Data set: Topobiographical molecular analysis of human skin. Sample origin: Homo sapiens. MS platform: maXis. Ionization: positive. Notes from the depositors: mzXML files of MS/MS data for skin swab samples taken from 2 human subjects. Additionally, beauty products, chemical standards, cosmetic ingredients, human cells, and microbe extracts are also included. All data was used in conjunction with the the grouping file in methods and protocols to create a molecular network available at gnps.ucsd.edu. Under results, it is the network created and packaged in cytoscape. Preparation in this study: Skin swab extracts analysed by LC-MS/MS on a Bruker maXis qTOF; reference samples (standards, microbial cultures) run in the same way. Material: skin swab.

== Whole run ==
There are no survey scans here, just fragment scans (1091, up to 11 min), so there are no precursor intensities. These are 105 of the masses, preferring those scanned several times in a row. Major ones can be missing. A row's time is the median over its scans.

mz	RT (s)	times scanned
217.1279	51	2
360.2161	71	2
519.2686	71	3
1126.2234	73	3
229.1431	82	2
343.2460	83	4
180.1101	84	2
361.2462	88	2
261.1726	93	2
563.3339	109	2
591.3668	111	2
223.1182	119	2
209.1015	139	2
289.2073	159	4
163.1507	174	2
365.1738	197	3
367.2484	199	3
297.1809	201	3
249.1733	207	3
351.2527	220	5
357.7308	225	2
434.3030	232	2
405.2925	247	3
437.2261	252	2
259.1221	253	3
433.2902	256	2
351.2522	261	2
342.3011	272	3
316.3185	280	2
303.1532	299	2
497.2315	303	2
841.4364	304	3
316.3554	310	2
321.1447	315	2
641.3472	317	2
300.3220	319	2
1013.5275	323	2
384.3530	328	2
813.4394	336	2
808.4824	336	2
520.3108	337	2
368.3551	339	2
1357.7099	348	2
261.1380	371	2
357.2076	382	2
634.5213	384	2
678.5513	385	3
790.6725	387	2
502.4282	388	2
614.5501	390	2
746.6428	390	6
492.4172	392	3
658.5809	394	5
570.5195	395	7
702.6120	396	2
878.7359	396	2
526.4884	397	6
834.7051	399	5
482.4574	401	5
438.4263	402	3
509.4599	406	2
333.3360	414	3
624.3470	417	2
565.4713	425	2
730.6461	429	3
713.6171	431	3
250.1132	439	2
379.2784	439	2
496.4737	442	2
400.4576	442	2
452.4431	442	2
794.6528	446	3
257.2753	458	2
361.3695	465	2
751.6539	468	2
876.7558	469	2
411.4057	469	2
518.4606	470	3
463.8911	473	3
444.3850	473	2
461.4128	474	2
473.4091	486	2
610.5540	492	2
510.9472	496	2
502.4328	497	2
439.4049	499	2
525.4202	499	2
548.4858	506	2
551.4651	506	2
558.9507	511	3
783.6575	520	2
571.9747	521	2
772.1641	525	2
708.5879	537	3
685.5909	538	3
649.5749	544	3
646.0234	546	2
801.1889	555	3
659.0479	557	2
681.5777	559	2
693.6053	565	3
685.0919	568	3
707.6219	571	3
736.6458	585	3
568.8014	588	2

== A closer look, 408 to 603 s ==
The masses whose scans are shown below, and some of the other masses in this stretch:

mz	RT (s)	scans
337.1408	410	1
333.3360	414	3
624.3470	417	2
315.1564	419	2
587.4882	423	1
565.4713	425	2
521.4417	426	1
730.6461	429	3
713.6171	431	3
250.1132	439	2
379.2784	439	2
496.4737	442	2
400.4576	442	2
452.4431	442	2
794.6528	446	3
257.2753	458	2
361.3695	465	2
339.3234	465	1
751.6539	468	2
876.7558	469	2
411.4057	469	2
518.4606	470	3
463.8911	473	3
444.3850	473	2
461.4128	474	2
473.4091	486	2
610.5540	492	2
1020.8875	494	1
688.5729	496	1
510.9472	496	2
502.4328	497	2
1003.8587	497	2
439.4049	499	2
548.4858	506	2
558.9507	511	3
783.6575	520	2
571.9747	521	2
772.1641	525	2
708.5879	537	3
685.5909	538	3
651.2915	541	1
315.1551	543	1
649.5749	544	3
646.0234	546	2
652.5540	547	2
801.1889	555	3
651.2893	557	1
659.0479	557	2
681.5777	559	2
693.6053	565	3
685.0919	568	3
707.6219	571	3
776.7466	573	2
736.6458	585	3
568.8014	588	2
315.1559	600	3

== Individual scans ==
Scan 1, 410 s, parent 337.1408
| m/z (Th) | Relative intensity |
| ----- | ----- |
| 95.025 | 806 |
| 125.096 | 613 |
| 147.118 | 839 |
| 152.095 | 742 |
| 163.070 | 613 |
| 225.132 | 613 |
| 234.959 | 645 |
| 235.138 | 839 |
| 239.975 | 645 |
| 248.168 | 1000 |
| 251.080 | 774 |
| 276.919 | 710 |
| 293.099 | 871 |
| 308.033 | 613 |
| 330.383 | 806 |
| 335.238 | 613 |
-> Tentative composition C19H22NaO4+. Another ion of the same compound would help confirm this.

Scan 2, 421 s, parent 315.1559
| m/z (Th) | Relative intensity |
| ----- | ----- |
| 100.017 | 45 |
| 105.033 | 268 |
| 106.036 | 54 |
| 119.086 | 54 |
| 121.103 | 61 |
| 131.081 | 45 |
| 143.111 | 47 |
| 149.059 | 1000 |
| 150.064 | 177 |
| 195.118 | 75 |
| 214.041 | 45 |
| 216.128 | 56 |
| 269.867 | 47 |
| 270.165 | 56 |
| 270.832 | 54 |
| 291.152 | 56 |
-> Tentative composition C17H24NaO4+. (p = 0.54).
Peaks: 195.118: C15H15+; 149.059: C9H9O2+; 119.086: C9H11+; 105.033: C7H5O+
Structure candidates for C17H24O4 [M+Na]+, most likely first: 2-octanoyloxyethyl benzoate, CCCCCCCC(=O)OCCOC(=O)c1ccccc1 0.19; 2-(2-ethylhexanoyloxy)ethyl benzoate, CCCCC(CC)C(=O)OCCOC(=O)c1ccccc1 0.05; something else 0.76

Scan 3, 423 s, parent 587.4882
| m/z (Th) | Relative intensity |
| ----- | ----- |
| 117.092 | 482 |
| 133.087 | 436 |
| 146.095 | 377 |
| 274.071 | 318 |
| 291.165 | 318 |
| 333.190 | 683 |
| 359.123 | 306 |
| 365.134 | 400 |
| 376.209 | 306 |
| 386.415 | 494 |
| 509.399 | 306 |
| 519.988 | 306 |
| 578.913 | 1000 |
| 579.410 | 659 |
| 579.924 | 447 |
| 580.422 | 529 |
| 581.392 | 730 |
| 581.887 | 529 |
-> Tentative composition C34H67O7+. A better scan would help confirm this.

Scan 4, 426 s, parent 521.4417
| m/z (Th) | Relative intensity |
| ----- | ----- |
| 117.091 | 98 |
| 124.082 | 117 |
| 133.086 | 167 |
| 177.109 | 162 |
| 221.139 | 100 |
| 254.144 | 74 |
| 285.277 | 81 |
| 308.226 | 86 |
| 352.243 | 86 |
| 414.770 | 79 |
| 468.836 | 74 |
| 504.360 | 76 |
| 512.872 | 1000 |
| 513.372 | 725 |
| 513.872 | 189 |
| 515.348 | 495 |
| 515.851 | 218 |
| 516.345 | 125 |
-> Tentative composition C29H61O7+.

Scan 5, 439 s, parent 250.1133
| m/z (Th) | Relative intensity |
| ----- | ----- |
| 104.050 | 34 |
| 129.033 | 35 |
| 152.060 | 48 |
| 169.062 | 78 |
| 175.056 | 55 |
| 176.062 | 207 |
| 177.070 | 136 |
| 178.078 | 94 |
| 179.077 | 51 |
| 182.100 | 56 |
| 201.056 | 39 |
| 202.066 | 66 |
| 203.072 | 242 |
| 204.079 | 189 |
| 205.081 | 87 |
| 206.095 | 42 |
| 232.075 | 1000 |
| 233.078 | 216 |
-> Probably not a sample metabolite as such: calcium adduct ion, CaC12H20NO2+. (p = 0.71)

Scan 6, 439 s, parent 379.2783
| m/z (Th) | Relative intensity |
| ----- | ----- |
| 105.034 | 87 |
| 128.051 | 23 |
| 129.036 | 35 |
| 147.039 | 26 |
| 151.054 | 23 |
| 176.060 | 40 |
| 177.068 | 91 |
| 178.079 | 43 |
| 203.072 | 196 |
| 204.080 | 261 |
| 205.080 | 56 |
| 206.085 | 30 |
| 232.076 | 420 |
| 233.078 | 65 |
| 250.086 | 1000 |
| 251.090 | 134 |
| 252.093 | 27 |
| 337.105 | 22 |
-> Tentative composition C21H40NaO4+. Another ion of the same compound would help confirm this. Much of the strong signal is not assigned to this ion.

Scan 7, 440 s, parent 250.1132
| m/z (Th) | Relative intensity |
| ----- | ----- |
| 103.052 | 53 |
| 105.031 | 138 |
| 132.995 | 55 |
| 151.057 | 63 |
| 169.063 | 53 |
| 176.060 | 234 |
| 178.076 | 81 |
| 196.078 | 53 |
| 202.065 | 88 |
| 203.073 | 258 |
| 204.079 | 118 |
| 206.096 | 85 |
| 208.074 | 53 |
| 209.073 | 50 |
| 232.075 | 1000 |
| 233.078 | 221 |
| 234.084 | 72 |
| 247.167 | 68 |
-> Probably not a sample metabolite as such: calcium adduct ion, CaC12H20NO2+. (p = 0.71)

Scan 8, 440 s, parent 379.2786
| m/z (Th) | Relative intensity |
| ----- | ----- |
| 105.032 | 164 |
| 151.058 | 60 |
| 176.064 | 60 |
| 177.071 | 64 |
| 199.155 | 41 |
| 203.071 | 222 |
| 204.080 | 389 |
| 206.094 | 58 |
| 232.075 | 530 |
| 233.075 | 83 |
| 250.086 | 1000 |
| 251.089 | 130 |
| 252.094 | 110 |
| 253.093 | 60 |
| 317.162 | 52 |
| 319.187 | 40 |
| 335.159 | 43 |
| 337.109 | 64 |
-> Tentative composition C21H40NaO4+. Another ion of the same compound would help confirm this. Much of the strong signal is not assigned to this ion.

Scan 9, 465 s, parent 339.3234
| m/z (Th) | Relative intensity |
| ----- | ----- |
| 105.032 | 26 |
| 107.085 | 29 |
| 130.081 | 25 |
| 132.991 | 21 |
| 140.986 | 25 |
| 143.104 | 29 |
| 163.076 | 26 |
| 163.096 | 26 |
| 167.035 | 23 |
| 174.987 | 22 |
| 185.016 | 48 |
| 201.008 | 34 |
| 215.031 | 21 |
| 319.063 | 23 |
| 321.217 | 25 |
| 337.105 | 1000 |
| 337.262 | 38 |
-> Tentative composition C22H43O2+. A better scan would help confirm this.

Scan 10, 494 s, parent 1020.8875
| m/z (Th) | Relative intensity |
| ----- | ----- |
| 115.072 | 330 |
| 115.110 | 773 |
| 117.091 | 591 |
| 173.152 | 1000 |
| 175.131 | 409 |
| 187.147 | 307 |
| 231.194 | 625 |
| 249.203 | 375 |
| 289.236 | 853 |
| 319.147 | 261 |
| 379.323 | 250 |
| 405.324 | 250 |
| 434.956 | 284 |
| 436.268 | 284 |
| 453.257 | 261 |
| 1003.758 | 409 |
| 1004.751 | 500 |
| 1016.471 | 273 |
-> Tentative composition C66H118NO6+. (p = 0.58).
Peaks: 436.268: C24H38NO6+; 319.147: C25H19+; 289.236: C16H33O4+; 249.203: C13H29O4+; 231.194: C13H27O3+; 187.147: C14H19+; 175.131: C9H19O3+; 173.152: C10H21O2+; 117.091: C6H13O2+; 115.110: C7H15O+

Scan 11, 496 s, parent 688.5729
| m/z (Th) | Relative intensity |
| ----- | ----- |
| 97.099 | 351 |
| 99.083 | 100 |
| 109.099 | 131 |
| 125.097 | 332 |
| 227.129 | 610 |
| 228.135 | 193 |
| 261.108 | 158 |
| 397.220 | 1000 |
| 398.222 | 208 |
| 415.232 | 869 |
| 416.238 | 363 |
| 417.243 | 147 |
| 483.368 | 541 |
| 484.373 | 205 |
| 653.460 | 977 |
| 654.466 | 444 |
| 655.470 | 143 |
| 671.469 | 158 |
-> Tentative composition C39H78NO8+. Much of the strong signal is not assigned to this ion.

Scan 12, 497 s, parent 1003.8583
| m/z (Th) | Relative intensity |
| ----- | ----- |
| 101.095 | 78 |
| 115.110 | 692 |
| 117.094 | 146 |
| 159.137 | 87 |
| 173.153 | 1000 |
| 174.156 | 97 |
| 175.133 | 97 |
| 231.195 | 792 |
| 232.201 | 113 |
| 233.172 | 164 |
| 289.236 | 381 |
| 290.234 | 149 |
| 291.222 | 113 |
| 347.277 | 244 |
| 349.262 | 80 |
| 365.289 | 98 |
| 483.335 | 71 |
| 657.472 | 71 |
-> Tentative composition C66H115O6+. Another ion of the same compound would help confirm this. (p = 0.56).
Peaks: 365.289: C19H41O6+; 347.277: C19H39O5+; 289.236: C16H33O4+; 233.172: C12H25O4+; 231.195: C13H27O3+; 175.133: C9H19O3+; 173.153: C10H21O2+; 159.137: C9H19O2+; 115.110: C7H15O+; 101.095: C6H13O+

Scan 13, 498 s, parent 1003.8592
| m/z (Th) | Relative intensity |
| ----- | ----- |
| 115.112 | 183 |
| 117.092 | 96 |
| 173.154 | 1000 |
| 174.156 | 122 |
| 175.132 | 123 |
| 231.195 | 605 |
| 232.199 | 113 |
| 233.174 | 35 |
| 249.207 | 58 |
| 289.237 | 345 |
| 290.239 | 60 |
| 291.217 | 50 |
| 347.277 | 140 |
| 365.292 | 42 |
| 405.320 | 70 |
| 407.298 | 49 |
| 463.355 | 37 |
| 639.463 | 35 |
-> Tentative composition C66H115O6+. Another ion of the same compound would help confirm this. (p = 0.51).
Peaks: 405.320: C22H45O6+; 365.292: C19H41O6+; 347.277: C19H39O5+; 291.217: C15H31O5+; 289.237: C16H33O4+; 249.207: C13H29O4+; 231.195: C13H27O3+; 175.132: C9H19O3+; 173.154: C10H21O2+; 117.092: C6H13O2+; 115.112: C7H15O+

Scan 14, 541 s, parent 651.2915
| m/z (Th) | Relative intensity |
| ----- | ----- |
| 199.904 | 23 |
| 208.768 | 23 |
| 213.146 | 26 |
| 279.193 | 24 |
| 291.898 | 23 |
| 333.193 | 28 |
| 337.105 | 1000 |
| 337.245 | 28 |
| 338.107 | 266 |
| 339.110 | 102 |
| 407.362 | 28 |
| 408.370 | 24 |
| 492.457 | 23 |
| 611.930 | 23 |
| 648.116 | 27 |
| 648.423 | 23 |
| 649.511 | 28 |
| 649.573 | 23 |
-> Tentative composition C38H44NaO8+. Another ion of the same compound would help confirm this. (p = 0.67)

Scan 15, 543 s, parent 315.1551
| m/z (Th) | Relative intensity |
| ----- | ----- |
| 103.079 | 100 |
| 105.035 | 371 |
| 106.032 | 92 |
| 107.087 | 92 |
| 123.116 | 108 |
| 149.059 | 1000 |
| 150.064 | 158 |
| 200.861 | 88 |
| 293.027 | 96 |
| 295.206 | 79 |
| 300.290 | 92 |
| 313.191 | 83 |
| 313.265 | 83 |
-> Tentative composition C17H24NaO4+. (p = 0.54).
Peaks: 149.059: C9H9O2+; 123.116: C9H15+
Structure candidates for C17H24O4 [M+Na]+, most likely first: 2-octanoyloxyethyl benzoate, CCCCCCCC(=O)OCCOC(=O)c1ccccc1 0.19; 2-(2-ethylhexanoyloxy)ethyl benzoate, CCCCC(CC)C(=O)OCCOC(=O)c1ccccc1 0.05; something else 0.76

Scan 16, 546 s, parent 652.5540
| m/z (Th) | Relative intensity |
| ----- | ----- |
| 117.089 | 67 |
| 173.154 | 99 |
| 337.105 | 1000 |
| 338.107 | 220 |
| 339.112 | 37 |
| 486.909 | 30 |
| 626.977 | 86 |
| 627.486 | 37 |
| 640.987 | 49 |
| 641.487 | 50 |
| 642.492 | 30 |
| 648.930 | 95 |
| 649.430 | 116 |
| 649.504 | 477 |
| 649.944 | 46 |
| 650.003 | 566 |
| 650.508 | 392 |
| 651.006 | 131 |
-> Tentative composition C39H74NO6+. Another ion of the same compound would help confirm this.

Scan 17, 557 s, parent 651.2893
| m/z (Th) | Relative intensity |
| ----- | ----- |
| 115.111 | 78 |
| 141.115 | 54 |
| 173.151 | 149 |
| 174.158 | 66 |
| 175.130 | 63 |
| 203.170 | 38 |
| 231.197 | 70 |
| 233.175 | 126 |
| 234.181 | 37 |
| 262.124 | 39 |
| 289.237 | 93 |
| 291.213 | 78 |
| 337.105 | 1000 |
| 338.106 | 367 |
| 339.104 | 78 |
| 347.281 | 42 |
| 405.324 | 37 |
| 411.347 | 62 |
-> Tentative composition C38H44NaO8+. Another ion of the same compound would help confirm this. (p = 0.52).
Peaks: 291.213: C15H31O5+; 289.237: C16H33O4+; 233.175: C12H25O4+; 173.151: C10H21O2+; 115.111: C7H15O+

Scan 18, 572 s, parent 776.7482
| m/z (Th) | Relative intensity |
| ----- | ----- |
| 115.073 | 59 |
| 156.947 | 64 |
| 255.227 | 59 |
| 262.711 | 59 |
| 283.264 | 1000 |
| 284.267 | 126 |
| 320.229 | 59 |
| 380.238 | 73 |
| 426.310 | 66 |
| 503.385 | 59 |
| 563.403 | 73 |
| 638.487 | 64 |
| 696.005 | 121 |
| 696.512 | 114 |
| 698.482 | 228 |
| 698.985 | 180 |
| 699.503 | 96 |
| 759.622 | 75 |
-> Tentative composition C50H98NO4+. (p = 0.58).
Peaks: 283.264: C18H35O2+

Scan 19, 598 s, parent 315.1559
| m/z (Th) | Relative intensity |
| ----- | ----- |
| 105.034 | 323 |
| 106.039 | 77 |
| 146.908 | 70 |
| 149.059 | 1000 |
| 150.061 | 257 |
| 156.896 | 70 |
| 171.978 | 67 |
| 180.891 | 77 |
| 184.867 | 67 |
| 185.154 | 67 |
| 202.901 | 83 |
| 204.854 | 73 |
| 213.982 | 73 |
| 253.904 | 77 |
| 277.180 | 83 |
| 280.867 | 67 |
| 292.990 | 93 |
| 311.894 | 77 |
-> Tentative composition C19H23O4+. A better scan would help confirm this. (p = 0.76).
Peaks: 149.059: C9H9O2+; 105.034: C7H5O+

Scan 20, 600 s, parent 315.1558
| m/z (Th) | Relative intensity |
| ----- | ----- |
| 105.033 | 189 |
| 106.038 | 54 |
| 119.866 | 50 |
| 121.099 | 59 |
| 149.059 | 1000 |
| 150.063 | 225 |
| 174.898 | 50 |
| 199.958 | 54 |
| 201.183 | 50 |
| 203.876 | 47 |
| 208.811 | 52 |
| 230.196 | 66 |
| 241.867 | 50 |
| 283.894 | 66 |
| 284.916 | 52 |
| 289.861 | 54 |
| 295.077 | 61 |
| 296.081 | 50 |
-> Tentative composition C19H23O4+. A better scan would help confirm this. (p = 0.71).
Peaks: 149.059: C9H9O2+; 121.099: C9H13+; 105.033: C7H5O+

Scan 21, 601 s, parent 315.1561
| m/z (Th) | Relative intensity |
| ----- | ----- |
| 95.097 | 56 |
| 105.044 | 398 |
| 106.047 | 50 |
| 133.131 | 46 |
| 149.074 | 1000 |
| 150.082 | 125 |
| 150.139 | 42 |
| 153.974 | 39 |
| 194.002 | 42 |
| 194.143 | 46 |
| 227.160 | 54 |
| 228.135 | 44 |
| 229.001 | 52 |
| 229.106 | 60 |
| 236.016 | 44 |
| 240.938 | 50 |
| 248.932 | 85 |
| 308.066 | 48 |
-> Tentative composition C19H23O4+. A better scan would help confirm this. Much of the strong signal is not assigned to this ion.

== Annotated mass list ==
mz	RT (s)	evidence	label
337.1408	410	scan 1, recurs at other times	tentatively C19H22NaO4+ (perhaps background, or a peak's tail)
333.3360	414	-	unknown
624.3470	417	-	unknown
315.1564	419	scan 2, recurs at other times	tentatively C17H24NaO4+ (perhaps background, or a peak's tail)
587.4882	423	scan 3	tentatively C34H67O7+, in a PEG-type series, so probably a contaminant
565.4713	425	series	likely an ethoxylated polymer, in a series with steps of C2H4O
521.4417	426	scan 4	tentatively C29H61O7+, in a PEG-type series, so probably a contaminant
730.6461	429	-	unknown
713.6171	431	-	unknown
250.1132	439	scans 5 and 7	probably a calcium adduct ion
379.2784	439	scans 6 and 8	tentatively C21H40NaO4+ (the spectrum may be mixed)
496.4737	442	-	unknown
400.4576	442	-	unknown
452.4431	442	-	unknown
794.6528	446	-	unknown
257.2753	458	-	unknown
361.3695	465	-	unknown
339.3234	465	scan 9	tentatively C22H43O2+
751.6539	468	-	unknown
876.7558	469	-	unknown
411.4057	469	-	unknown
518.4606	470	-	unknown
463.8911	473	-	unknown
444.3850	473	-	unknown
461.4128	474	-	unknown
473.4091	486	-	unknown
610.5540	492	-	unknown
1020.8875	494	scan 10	tentatively C66H118NO6+
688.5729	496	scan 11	tentatively C39H78NO8+ (the spectrum may be mixed)
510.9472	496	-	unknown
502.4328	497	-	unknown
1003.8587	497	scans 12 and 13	tentatively C66H115O6+
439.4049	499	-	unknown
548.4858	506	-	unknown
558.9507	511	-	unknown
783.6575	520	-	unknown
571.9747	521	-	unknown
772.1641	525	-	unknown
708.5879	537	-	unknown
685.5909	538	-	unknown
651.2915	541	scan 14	tentatively C38H44NaO8+
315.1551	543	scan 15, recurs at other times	tentatively C17H24NaO4+ (perhaps background, or a peak's tail)
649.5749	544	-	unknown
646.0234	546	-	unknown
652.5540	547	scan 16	tentatively C39H74NO6+
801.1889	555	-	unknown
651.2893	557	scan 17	tentatively C38H44NaO8+
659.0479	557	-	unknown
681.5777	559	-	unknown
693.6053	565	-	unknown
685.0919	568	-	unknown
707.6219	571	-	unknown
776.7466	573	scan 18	tentatively C50H98NO4+
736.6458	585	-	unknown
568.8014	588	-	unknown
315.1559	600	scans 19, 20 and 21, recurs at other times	tentatively C19H23O4+ (perhaps background, or a peak's tail)